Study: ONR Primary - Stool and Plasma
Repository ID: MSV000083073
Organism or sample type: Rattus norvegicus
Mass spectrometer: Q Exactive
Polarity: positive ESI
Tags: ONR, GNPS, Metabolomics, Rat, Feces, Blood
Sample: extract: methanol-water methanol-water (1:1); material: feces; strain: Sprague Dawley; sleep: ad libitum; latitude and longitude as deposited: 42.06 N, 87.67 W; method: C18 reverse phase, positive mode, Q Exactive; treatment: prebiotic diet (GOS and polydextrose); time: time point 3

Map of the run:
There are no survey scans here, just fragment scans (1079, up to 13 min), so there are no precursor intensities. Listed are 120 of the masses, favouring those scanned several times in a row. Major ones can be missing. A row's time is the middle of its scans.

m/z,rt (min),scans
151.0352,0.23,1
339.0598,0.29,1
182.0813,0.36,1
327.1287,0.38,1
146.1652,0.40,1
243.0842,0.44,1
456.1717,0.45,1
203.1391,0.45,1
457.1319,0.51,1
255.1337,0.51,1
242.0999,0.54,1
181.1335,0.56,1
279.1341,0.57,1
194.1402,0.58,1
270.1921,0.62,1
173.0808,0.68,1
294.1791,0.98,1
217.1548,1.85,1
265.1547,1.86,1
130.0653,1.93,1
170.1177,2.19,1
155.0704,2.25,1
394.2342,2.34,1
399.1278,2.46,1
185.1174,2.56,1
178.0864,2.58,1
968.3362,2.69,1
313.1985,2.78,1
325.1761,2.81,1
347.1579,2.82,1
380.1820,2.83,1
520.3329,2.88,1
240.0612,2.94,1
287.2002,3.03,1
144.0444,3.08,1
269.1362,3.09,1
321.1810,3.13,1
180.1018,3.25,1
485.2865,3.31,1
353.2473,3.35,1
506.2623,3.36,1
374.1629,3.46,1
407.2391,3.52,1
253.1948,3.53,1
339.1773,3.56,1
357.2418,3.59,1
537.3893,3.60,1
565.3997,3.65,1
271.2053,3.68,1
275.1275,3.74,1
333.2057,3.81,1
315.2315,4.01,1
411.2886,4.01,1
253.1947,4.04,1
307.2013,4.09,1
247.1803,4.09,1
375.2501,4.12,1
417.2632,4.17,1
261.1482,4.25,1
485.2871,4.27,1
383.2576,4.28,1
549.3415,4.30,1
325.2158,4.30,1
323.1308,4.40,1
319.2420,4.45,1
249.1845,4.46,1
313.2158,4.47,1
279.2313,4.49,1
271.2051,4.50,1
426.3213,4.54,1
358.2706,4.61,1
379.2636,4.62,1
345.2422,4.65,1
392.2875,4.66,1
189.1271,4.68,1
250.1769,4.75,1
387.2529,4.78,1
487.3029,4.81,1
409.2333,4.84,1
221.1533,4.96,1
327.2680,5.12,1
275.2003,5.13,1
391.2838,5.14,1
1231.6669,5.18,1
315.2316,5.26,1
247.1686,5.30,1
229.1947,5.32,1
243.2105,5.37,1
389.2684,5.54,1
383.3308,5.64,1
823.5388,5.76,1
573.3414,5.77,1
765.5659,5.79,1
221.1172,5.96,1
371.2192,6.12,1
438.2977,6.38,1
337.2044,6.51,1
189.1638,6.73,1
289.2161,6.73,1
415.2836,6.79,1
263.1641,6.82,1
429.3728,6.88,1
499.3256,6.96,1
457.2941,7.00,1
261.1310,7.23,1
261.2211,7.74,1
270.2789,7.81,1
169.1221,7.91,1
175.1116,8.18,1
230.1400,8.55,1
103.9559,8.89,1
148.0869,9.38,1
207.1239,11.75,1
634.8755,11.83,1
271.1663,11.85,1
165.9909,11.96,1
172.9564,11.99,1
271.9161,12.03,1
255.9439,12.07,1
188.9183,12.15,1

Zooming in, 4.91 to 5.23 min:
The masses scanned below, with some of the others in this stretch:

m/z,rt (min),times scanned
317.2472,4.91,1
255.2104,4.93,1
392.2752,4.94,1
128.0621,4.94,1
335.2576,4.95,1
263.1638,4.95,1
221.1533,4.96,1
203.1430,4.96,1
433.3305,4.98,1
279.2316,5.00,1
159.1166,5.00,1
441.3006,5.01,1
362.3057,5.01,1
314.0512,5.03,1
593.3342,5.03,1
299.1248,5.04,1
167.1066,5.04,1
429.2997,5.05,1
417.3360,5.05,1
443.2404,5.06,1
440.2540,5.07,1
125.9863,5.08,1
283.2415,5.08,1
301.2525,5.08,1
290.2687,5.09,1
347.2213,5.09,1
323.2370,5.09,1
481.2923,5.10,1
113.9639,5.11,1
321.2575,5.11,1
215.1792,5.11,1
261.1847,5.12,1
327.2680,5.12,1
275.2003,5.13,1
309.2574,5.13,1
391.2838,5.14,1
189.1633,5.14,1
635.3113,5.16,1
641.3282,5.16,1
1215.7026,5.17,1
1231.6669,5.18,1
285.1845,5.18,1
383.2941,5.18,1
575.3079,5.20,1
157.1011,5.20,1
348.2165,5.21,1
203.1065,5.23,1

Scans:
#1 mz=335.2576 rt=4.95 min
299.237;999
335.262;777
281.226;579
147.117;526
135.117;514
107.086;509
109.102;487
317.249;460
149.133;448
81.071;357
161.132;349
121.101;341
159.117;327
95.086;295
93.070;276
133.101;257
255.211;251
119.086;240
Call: C21H34O3, [M+H]+: 11-Keto-pregnanediol or an isomer (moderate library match). CC(O)C1CCC2C3CCC4CC(O)CCC4(C)C3C(=O)CC12C. (Steroids and steroid derivatives).
Peak formulas, by exact mass:
- 335.262 precursor
- 317.249 C21H33O2+ (H2O lost)
- 299.237 C21H31O+ (2 H2O lost)
- 281.226 C21H29+ (3 H2O lost)
- 255.211 C19H27+
- 161.132 C12H17+
- 159.117 C12H15+
- 149.133 C11H17+
- 147.117 C11H15+
- 135.117 C10H15+
- 133.101 C10H13+
- 121.101 C9H13+
- 119.086 C9H11+
- 109.102 C8H13+
- 107.086 C8H11+
- 95.086 C7H11+

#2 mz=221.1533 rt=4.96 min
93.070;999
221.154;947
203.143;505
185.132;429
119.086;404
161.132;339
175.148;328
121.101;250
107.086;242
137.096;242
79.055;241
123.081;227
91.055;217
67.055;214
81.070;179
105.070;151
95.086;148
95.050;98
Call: The ion is C14H21O2+.
Peak formulas, by exact mass:
- 221.154 precursor
- 203.143 C14H19O+ (H2O lost)
- 185.132 C14H17+ (2 H2O lost)
- 175.148 C13H19+ (CH2O2 lost)
- 161.132 C12H17+ (C2H4O2 lost)
- 137.096 C9H13O+ (C5H8O lost)
- 123.081 C8H11O+ (C6H10O lost)
- 121.101 C9H13+
- 119.086 C9H11+
- 107.086 C8H11+
- 105.070 C8H9+
- 95.086 C7H11+
- 95.050 C6H7O+
- 93.070 C7H9+
- 91.055 C7H7+
- 81.070 C6H9+
- 79.055 C6H7+
- 67.055 C5H7+

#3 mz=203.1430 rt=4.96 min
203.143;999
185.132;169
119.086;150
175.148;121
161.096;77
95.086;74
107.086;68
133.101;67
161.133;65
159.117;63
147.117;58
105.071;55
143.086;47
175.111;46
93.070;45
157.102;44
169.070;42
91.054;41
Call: The ion is C14H19O+.
Peak formulas, by exact mass:
- 203.143 precursor
- 185.132 C14H17+ (H2O lost)
- 175.148 C13H19+ (CO lost)
- 161.133 C12H17+ (C2H2O lost)
- 161.096 C11H13O+ (C3H6 lost)
- 159.117 C12H15+ (C2H4O lost)
- 157.102 C12H13+ (C2H6O lost)
- 147.117 C11H15+ (C3H4O lost)
- 143.086 C11H11+ (C3H8O lost)
- 133.101 C10H13+ (C4H6O lost)
- 119.086 C9H11+ (C5H8O lost)
- 107.086 C8H11+ (C6H8O lost)
- 105.071 C8H9+ (C6H10O lost)
- 95.086 C7H11+
- 93.070 C7H9+
- 91.054 C7H7+

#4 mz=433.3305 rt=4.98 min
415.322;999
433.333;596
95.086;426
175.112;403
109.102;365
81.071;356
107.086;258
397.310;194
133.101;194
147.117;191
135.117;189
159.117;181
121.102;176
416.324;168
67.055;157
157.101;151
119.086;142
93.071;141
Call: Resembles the [M+H-H2O]+ spectrum of cholestan-6-oxo-3,5-diol (LMST01010126) (CC(C)CCCC(C)C1CCC2C3CC(=O)C4(O)CC(O)CCC4(C)C3CCC12C, m/z 401.3414); the precursor differs by +O2. (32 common, 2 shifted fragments) Ion formula C27H45O4+. Suggests two more oxygens. Treat the relationship as a lead only.
Peak formulas, by exact mass:
- 433.333 precursor
- 415.322 C27H43O3+ (H2O lost)
- 397.310 C27H41O2+ (2 H2O lost)
- 175.112 C12H15O+
- 159.117 C12H15+
- 157.101 C12H13+
- 147.117 C11H15+
- 135.117 C10H15+
- 133.101 C10H13+
- 121.102 C9H13+
- 119.086 C9H11+
- 109.102 C8H13+
- 107.086 C8H11+
- 95.086 C7H11+
- 93.071 C7H9+
- 81.071 C6H9+
- 67.055 C5H7+

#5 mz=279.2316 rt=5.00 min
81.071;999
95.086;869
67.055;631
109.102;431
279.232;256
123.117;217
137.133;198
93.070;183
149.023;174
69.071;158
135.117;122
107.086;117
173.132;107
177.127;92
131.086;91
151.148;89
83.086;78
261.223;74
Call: The ion is C18H31O2+. Likely class: Fatty Acyls.
Peak formulas, by exact mass:
- 279.232 precursor
- 177.127 C12H17O+
- 151.148 C11H19+
- 137.133 C10H17+
- 135.117 C10H15+
- 131.086 C10H11+
- 123.117 C9H15+
- 109.102 C8H13+
- 107.086 C8H11+
- 95.086 C7H11+
- 93.070 C7H9+
- 83.086 C6H11+
- 81.071 C6H9+
- 69.071 C5H9+
- 67.055 C5H7+

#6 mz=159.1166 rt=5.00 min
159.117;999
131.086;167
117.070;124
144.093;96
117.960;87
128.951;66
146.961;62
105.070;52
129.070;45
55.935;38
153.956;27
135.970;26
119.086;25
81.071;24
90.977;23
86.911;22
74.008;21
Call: The ion is C12H15+.
Peak formulas, by exact mass:
- 159.117 precursor
- 144.093 C11H12+•
- 131.086 C10H11+ (C2H4 lost)
- 129.070 C10H9+ (C2H6 lost)
- 119.086 C9H11+ (C3H4 lost)
- 117.070 C9H9+ (C3H6 lost)
- 105.070 C8H9+ (C4H6 lost)
- 81.071 C6H9+ (C6H6 lost)

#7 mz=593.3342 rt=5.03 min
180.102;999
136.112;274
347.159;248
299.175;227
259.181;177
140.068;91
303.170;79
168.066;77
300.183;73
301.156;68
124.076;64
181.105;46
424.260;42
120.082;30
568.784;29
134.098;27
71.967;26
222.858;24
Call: [M+H]+ of C33H44N4O6; best candidate, uncertain: Urobilinogen, CCC1=C(C)C(Cc2[nH]c(Cc3[nH]c(CC4NC(=O)C(C)=C4CC)c(C)c3CCC(=O)O)c(CCC(=O)O)c2C)NC1=O. Likely class: Tetrapyrroles and derivatives.
Structure candidates for C33H44N4O6 [M+H]+, most likely first:
- Urobilinogen, CCC1=C(C)C(Cc2[nH]c(Cc3[nH]c(CC4NC(=O)C(C)=C4CC)c(C)c3CCC(=O)O)c(CCC(=O)O)c2C)NC1=O (61%)
- CCC1=C(C)C(Cc2[nH]c(Cc3[nH]c(CC4NC(=O)C(CC)=C4C)c(C)c3CCC(=O)O)c(CCC(=O)O)c2C)NC1=O (8%)
- none of these (31%)
Peak formulas, by exact mass:
- 424.260 C25H34N3O3+
- 303.170 C17H23N2O3+
- 301.156 C17H21N2O3+
- 299.175 C18H23N2O2+
- 259.181 C16H23N2O+
- 180.102 C10H14NO2+
- 168.066 C8H10NO3+
- 136.112 C9H14N+
- 124.076 C7H10NO+

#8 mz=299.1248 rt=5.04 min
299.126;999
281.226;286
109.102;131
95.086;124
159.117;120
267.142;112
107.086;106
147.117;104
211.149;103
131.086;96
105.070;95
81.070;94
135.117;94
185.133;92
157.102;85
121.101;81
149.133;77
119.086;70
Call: Likely formula C16H20O4 ([M+Na]+, ion C16H20NaO4+).
Peak formulas, by exact mass:
- 299.126 precursor
- 185.133 C14H17+
- 159.117 C12H15+
- 157.102 C12H13+
- 149.133 C11H17+
- 147.117 C11H15+
- 135.117 C10H15+
- 131.086 C10H11+
- 121.101 C9H13+
- 119.086 C9H11+
- 109.102 C8H13+
- 107.086 C8H11+
- 105.070 C8H9+
- 95.086 C7H11+
- 81.070 C6H9+

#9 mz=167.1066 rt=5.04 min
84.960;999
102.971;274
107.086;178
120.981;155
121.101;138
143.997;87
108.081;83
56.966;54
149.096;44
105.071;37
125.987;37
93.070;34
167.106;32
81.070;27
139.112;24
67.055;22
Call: Best ion formula, uncertain: C10H15O2+. Some main peaks are unassigned, so the spectrum may be mixed.

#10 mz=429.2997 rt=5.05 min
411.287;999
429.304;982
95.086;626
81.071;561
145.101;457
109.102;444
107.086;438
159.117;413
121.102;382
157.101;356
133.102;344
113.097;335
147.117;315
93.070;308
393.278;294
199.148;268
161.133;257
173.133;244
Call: The ion is C27H41O4+. Likely class: Steroids and steroid derivatives.
Peak formulas, by exact mass:
- 429.304 precursor
- 393.278 C27H37O2+ (2 H2O lost)
- 199.148 C15H19+
- 173.133 C13H17+
- 161.133 C12H17+
- 159.117 C12H15+
- 157.101 C12H13+
- 147.117 C11H15+
- 145.101 C11H13+
- 133.102 C10H13+
- 121.102 C9H13+
- 113.097 C7H13O+
- 109.102 C8H13+
- 107.086 C8H11+
- 95.086 C7H11+
- 93.070 C7H9+
- 81.071 C6H9+

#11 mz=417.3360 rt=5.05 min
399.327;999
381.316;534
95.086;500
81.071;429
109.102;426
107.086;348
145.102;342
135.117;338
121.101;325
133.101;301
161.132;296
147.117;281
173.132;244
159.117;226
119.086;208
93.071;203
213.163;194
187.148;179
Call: The ion is C27H45O3+. Likely class: Steroids and steroid derivatives.
Peak formulas, by exact mass:
- 399.327 C27H43O2+ (H2O lost)
- 381.316 C27H41O+ (2 H2O lost)
- 213.163 C16H21+
- 187.148 C14H19+
- 173.132 C13H17+
- 161.132 C12H17+
- 159.117 C12H15+
- 147.117 C11H15+
- 145.102 C11H13+
- 135.117 C10H15+
- 133.101 C10H13+
- 121.101 C9H13+
- 119.086 C9H11+
- 109.102 C8H13+
- 107.086 C8H11+
- 95.086 C7H11+
- 93.071 C7H9+
- 81.071 C6H9+

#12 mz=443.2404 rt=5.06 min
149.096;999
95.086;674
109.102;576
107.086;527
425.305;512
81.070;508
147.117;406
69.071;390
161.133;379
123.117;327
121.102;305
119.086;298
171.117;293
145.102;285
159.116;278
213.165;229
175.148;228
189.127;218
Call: By mass alone: 171.117 C13H15+, 161.133 C12H17+, 147.117 C11H15+, 145.102 C11H13+, 123.117 C9H15+, 121.102 C9H13+, 119.086 C9H11+, 109.102 C8H13+, 107.086 C8H11+, 95.086 C7H11+, 81.070 C6H9+, 69.071 C5H9+.

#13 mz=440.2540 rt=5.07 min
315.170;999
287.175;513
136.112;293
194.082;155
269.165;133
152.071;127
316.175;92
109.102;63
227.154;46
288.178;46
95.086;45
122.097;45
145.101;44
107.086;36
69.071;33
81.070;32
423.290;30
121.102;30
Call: Best ion formula, uncertain: C25H34N3O4+. This spectrum alone may not be enough to confirm it.
Peak formulas, by exact mass:
- 315.170 C18H23N2O3+
- 287.175 C17H23N2O2+
- 269.165 C17H21N2O+
- 227.154 C15H19N2+
- 194.082 C10H12NO3+
- 152.071 C8H10NO2+
- 145.101 C11H13+
- 136.112 C9H14N+
- 122.097 C8H12N+
- 109.102 C8H13+
- 95.086 C7H11+

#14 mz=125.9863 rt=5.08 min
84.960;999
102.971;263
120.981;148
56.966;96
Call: Reads as calcium adduct ion (CaC3H4NO2+).

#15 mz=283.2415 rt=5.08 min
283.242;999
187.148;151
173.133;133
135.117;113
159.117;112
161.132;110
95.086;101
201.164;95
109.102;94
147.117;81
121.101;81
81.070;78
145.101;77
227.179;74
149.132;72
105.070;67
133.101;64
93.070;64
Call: The ion is C21H31+.
Structure candidates for C21H34O2 [M+H-2H2O]+, most likely first:
- C=CC1CCC2C3C(O)CC4CC(O)CCC4(C)C3CCC12C (13%)
- C=CC1CCC2C3CCC4CC(O)CCC4(C)C3CC(O)C12C (9%)
- none of these (78%)
Peak formulas, by exact mass:
- 283.242 precursor
- 227.179 C17H23+ (C4H8 lost)
- 201.164 C15H21+ (C6H10 lost)
- 187.148 C14H19+ (C7H12 lost)
- 173.133 C13H17+
- 161.132 C12H17+
- 159.117 C12H15+
- 149.132 C11H17+
- 147.117 C11H15+
- 145.101 C11H13+
- 135.117 C10H15+
- 133.101 C10H13+
- 121.101 C9H13+
- 109.102 C8H13+
- 105.070 C8H9+
- 95.086 C7H11+
- 93.070 C7H9+
- 81.070 C6H9+

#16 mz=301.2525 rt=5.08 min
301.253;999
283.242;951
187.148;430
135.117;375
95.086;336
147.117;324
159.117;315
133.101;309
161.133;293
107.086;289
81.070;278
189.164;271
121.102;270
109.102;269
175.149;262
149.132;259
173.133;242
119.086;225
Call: The ion is C21H33O+. Likely class: Steroids and steroid derivatives.
Peak formulas, by exact mass:
- 301.253 precursor
- 283.242 C21H31+ (H2O lost)
- 189.164 C14H21+
- 187.148 C14H19+
- 175.149 C13H19+
- 173.133 C13H17+
- 161.133 C12H17+
- 159.117 C12H15+
- 149.132 C11H17+
- 147.117 C11H15+
- 135.117 C10H15+
- 133.101 C10H13+
- 121.102 C9H13+
- 119.086 C9H11+
- 109.102 C8H13+
- 107.086 C8H11+
- 95.086 C7H11+
- 81.070 C6H9+

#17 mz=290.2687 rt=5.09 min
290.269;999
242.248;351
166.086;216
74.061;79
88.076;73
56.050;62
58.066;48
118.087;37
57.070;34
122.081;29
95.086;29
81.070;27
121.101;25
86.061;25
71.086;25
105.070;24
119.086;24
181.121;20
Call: Likely formula C16H35NO3 ([M+H]+, ion C16H36NO3+).
Structure candidates for C16H35NO3 [M+H]+, most likely first:
- N,N-bis(2-hydroxyethyl)dodecan-1-amine oxide, CCCCCCCCCCCC[N+]([O-])(CCO)CCO (49%)
- none of these (51%)
Peak formulas, by exact mass:
- 290.269 precursor
- 242.248 C15H32NO+ (CH4O2 lost)
- 122.081 C4H12NO3+
- 121.101 C9H13+
- 119.086 C9H11+
- 118.087 C5H12NO2+
- 105.070 C8H9+
- 95.086 C7H11+
- 88.076 C4H10NO+
- 86.061 C4H8NO+
- 81.070 C6H9+
- 74.061 C3H8NO+
- 71.086 C5H11+
- 58.066 C3H8N+
- 57.070 C4H9+
- 56.050 C3H6N+

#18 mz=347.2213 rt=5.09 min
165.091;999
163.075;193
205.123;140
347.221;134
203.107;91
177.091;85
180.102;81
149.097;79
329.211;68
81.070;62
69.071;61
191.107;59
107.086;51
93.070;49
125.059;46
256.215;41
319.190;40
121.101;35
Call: Likely formula C21H30O4 ([M+H]+, ion C21H31O4+). Likely class: Benzopyrans.
Structure candidates for C21H30O4 [M+H]+, most likely first:
- 7'-carboxy-alpha-tocotrienol, CC(=CCCC1(C)CCc2c(C)c(O)c(C)c(C)c2O1)CCC(=O)O (38%)
- CCOC(=O)C(C)=CCCC1(C)CCc2c(C)c(O)c(C)c(C)c2O1 (13%)
- none of these (49%)
Peak formulas, by exact mass:
- 347.221 precursor
- 329.211 C21H29O3+ (H2O lost)
- 205.123 C13H17O2+
- 203.107 C13H15O2+
- 191.107 C12H15O2+
- 177.091 C11H13O2+
- 165.091 C10H13O2+
- 163.075 C10H11O2+
- 149.097 C10H13O+
- 125.059 C7H9O2+
- 107.086 C8H11+
- 93.070 C7H9+
- 81.070 C6H9+
- 69.071 C5H9+

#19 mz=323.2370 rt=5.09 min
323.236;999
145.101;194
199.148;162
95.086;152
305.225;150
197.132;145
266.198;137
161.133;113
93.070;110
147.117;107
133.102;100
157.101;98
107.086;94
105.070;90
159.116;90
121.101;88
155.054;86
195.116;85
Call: The ion is C23H31O+.
Peak formulas, by exact mass:
- 323.236 precursor
- 199.148 C15H19+
- 197.132 C15H17+
- 161.133 C12H17+
- 159.116 C12H15+
- 157.101 C12H13+
- 147.117 C11H15+
- 145.101 C11H13+
- 133.102 C10H13+
- 121.101 C9H13+
- 107.086 C8H11+
- 105.070 C8H9+
- 95.086 C7H11+
- 93.070 C7H9+

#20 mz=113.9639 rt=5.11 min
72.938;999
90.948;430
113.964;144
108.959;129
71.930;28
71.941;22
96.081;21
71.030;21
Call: Reads as iron adduct ion (FeC2H4NO+).

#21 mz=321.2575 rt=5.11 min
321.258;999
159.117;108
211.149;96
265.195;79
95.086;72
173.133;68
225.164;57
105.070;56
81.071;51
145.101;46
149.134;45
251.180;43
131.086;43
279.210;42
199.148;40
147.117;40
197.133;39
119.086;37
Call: Best ion formula, uncertain: C24H33+. A better scan would help confirm this.
Structure candidates for C24H36O2 [M+H-2H2O]+, most likely first:
- CC12CCC(O)CC1=CC(O)C1C2CCC2(C)C(C3=CCCC3)CCC12 (26%)
- CC#CC(C)(O)C1CCC2C3CC=C4CC(O)CCC4(C)C3CCC21C (5%)
- CC12CCC(C3=CCCC3)CC1=CC(O)C1C2CCC2(C)C(O)CCC12 (5%)
- C=CCC1(O)CC2C3CC=C4CC(O)CCC4(C)C3CCC2(C)C1=CC (3%)
- none of these (61%)
Peak formulas, by exact mass:
- 321.258 precursor
- 265.195 C20H25+ (C4H8 lost)
- 251.180 C19H23+ (C5H10 lost)
- 225.164 C17H21+ (C7H12 lost)
- 211.149 C16H19+
- 199.148 C15H19+
- 197.133 C15H17+
- 173.133 C13H17+
- 159.117 C12H15+
- 149.134 C11H17+
- 147.117 C11H15+
- 145.101 C11H13+
- 131.086 C10H11+
- 119.086 C9H11+
- 105.070 C8H9+
- 95.086 C7H11+
- 81.071 C6H9+

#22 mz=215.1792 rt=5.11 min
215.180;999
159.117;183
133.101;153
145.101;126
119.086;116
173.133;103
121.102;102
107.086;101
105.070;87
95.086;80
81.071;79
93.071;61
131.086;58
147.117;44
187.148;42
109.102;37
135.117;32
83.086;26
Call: The ion is C16H23+.
Peak formulas, by exact mass:
- 215.180 precursor
- 187.148 C14H19+ (C2H4 lost)
- 173.133 C13H17+ (C3H6 lost)
- 159.117 C12H15+ (C4H8 lost)
- 147.117 C11H15+ (C5H8 lost)
- 145.101 C11H13+ (C5H10 lost)
- 135.117 C10H15+ (C6H8 lost)
- 133.101 C10H13+ (C6H10 lost)
- 131.086 C10H11+ (C6H12 lost)
- 121.102 C9H13+ (C7H10 lost)
- 119.086 C9H11+ (C7H12 lost)
- 109.102 C8H13+
- 107.086 C8H11+
- 105.070 C8H9+
- 95.086 C7H11+
- 93.071 C7H9+
- 83.086 C6H11+
- 81.071 C6H9+

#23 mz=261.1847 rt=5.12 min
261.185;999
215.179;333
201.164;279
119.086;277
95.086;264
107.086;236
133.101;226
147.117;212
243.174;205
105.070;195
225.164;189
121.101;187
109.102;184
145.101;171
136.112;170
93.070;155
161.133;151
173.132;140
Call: The ion is C17H25O2+.
Peak formulas, by exact mass:
- 261.185 precursor
- 243.174 C17H23O+ (H2O lost)
- 225.164 C17H21+ (2 H2O lost)
- 215.179 C16H23+ (CH2O2 lost)
- 201.164 C15H21+ (C2H4O2 lost)
- 173.132 C13H17+ (C4H8O2 lost)
- 161.133 C12H17+
- 147.117 C11H15+
- 145.101 C11H13+
- 133.101 C10H13+
- 121.101 C9H13+
- 119.086 C9H11+
- 109.102 C8H13+
- 107.086 C8H11+
- 105.070 C8H9+
- 95.086 C7H11+
- 93.070 C7H9+

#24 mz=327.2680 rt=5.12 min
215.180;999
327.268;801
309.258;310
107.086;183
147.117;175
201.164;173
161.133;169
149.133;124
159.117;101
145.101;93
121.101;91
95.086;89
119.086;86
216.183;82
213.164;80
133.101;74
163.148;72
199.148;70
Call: The ion is C23H35O+. Likely class: Steroids and steroid derivatives.
Peak formulas, by exact mass:
- 327.268 precursor
- 309.258 C23H33+ (H2O lost)
- 215.180 C16H23+
- 213.164 C16H21+
- 201.164 C15H21+
- 199.148 C15H19+
- 163.148 C12H19+
- 161.133 C12H17+
- 159.117 C12H15+
- 149.133 C11H17+
- 147.117 C11H15+
- 145.101 C11H13+
- 133.101 C10H13+
- 121.101 C9H13+
- 119.086 C9H11+
- 107.086 C8H11+
- 95.086 C7H11+

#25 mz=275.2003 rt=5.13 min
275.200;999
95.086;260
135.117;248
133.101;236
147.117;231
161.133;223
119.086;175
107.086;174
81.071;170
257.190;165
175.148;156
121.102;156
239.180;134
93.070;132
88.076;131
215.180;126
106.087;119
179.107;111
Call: Losses from the precursor: H2O to 257.190, 2 H2O to 239.180, C2H4O2 to 215.180. By mass alone: 161.133 C12H17+, 147.117 C11H15+, 135.117 C10H15+, 133.101 C10H13+, 121.102 C9H13+, 119.086 C9H11+, 107.086 C8H11+, 95.086 C7H11+, 93.070 C7H9+, 81.071 C6H9+.

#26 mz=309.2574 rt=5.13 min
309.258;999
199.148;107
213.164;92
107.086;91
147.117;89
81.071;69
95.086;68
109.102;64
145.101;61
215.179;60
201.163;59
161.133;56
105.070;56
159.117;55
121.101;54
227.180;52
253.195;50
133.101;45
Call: The ion is C23H33+. This ion alone may not settle the call.
Peak formulas, by exact mass:
- 309.258 precursor
- 253.195 C19H25+ (C4H8 lost)
- 227.180 C17H23+ (C6H10 lost)
- 215.179 C16H23+ (C7H10 lost)
- 213.164 C16H21+ (C7H12 lost)
- 201.163 C15H21+
- 199.148 C15H19+
- 161.133 C12H17+
- 159.117 C12H15+
- 147.117 C11H15+
- 145.101 C11H13+
- 133.101 C10H13+
- 121.101 C9H13+
- 109.102 C8H13+
- 107.086 C8H11+
- 105.070 C8H9+
- 95.086 C7H11+
- 81.071 C6H9+

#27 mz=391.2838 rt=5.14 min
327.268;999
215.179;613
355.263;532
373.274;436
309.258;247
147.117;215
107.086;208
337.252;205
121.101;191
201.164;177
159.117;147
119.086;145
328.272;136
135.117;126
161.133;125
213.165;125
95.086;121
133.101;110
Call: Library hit: 12-Ketolithocholic acid; C24H38O4; [M+H]+; C1(O)CCC2(C)C(CCC3C2CC(=O)C2(C)C(C(C)CCC(=O)O)CCC32)C1. A positional isomer or stereoisomer could give the same spectrum.
Peak formulas, by exact mass:
- 373.274 C24H37O3+ (H2O lost)
- 355.263 C24H35O2+ (2 H2O lost)
- 327.268 C23H35O+ (CH2O2 + H2O lost)
- 309.258 C23H33+
- 215.179 C16H23+
- 213.165 C16H21+
- 201.164 C15H21+
- 161.133 C12H17+
- 159.117 C12H15+
- 147.117 C11H15+
- 135.117 C10H15+
- 133.101 C10H13+
- 121.101 C9H13+
- 119.086 C9H11+
- 107.086 C8H11+
- 95.086 C7H11+

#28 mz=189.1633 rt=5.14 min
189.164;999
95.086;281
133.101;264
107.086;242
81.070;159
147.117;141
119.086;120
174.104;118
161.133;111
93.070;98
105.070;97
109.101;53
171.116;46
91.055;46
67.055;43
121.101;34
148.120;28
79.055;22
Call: The ion is C14H21+.
Peak formulas, by exact mass:
- 189.164 precursor
- 161.133 C12H17+ (C2H4 lost)
- 147.117 C11H15+ (C3H6 lost)
- 133.101 C10H13+ (C4H8 lost)
- 121.101 C9H13+ (C5H8 lost)
- 119.086 C9H11+ (C5H10 lost)
- 109.101 C8H13+ (C6H8 lost)
- 107.086 C8H11+ (C6H10 lost)
- 105.070 C8H9+ (C6H12 lost)
- 95.086 C7H11+ (C7H10 lost)
- 93.070 C7H9+ (C7H12 lost)
- 91.055 C7H7+ (C7H14 lost)
- 81.070 C6H9+
- 79.055 C6H7+
- 67.055 C5H7+

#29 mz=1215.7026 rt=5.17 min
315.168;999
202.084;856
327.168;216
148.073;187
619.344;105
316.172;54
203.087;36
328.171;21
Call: Best ion formula, uncertain: C66H96N8NaO12+.
Peak formulas, by exact mass:
- 148.073 C7H11NNaO+

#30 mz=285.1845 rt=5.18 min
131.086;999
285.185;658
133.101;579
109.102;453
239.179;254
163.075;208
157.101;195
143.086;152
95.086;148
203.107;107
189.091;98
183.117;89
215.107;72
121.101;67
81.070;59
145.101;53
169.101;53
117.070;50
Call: The ion is C19H25O2+.
Peak formulas, by exact mass:
- 285.185 precursor
- 239.179 C18H23+ (CH2O2 lost)
- 215.107 C14H15O2+ (C5H10 lost)
- 203.107 C13H15O2+ (C6H10 lost)
- 189.091 C12H13O2+ (C7H12 lost)
- 183.117 C14H15+
- 169.101 C13H13+
- 163.075 C10H11O2+
- 157.101 C12H13+
- 145.101 C11H13+
- 143.086 C11H11+
- 133.101 C10H13+
- 131.086 C10H11+
- 121.101 C9H13+
- 117.070 C9H9+
- 109.102 C8H13+
- 95.086 C7H11+
- 81.070 C6H9+

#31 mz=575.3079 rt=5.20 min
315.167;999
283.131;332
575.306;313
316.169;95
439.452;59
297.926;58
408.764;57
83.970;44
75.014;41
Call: Best ion formula, uncertain: C28H47O12+. A better scan would help confirm this.

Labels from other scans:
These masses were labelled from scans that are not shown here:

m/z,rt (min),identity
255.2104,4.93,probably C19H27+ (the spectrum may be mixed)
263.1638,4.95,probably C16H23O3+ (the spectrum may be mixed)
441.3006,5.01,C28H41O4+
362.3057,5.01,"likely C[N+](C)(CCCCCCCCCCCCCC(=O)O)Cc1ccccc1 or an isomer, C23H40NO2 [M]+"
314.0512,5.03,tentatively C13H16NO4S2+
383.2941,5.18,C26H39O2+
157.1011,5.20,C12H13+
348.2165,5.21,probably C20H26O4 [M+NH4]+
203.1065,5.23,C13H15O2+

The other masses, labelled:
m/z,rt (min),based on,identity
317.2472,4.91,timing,probably [M+H-H2O]+ of the molecule that gives 335.2576 (tentatively 11-Keto-pregnanediol or an isomer)
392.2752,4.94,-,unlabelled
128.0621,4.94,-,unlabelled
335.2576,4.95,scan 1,"tentatively 11-Keto-pregnanediol or an isomer, C21H34O3 [M+H]+"
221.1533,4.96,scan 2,C14H21O2+
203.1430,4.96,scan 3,C14H19O+
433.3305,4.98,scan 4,C27H45O4+
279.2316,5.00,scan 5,C18H31O2+
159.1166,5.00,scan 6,C12H15+
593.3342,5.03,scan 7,"tentatively Urobilinogen, C33H44N4O6 [M+H]+"
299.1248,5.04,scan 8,probably C16H20O4 [M+Na]+
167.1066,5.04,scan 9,tentatively C10H15O2+ (the spectrum may be mixed)
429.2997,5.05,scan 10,C27H41O4+
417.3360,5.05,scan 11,C27H45O3+
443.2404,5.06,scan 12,unlabelled
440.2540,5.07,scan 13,tentatively C25H34N3O4+
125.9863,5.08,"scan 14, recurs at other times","probably a calcium adduct ion (perhaps background, or a peak's tail)"
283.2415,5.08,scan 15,C21H31+
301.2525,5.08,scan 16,C21H33O+
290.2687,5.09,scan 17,probably C16H35NO3 [M+H]+
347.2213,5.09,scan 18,probably C21H30O4 [M+H]+
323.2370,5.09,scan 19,C23H31O+
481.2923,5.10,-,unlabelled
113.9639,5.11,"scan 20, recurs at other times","probably an iron adduct ion (perhaps background, or a peak's tail)"
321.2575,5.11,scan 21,tentatively C24H33+
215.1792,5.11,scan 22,C16H23+
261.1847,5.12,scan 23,C17H25O2+
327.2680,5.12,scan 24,C23H35O+
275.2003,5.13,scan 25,unlabelled
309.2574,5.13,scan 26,probably C23H33+
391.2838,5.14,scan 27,"putatively 12-Ketolithocholic acid, C24H38O4 [M+H]+"
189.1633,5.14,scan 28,C14H21+
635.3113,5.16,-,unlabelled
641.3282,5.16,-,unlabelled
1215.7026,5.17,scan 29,tentatively C66H96N8NaO12+
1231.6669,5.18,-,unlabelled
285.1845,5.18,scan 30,C19H25O2+
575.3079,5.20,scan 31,tentatively C28H47O12+

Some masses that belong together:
- At 4.95 min, 2 masses probably come from one molecule, tentatively 11-Keto-pregnanediol or an isomer (C21H34O3): 335.2576 [M+H]+ and 317.2472 [M+H-H2O]+.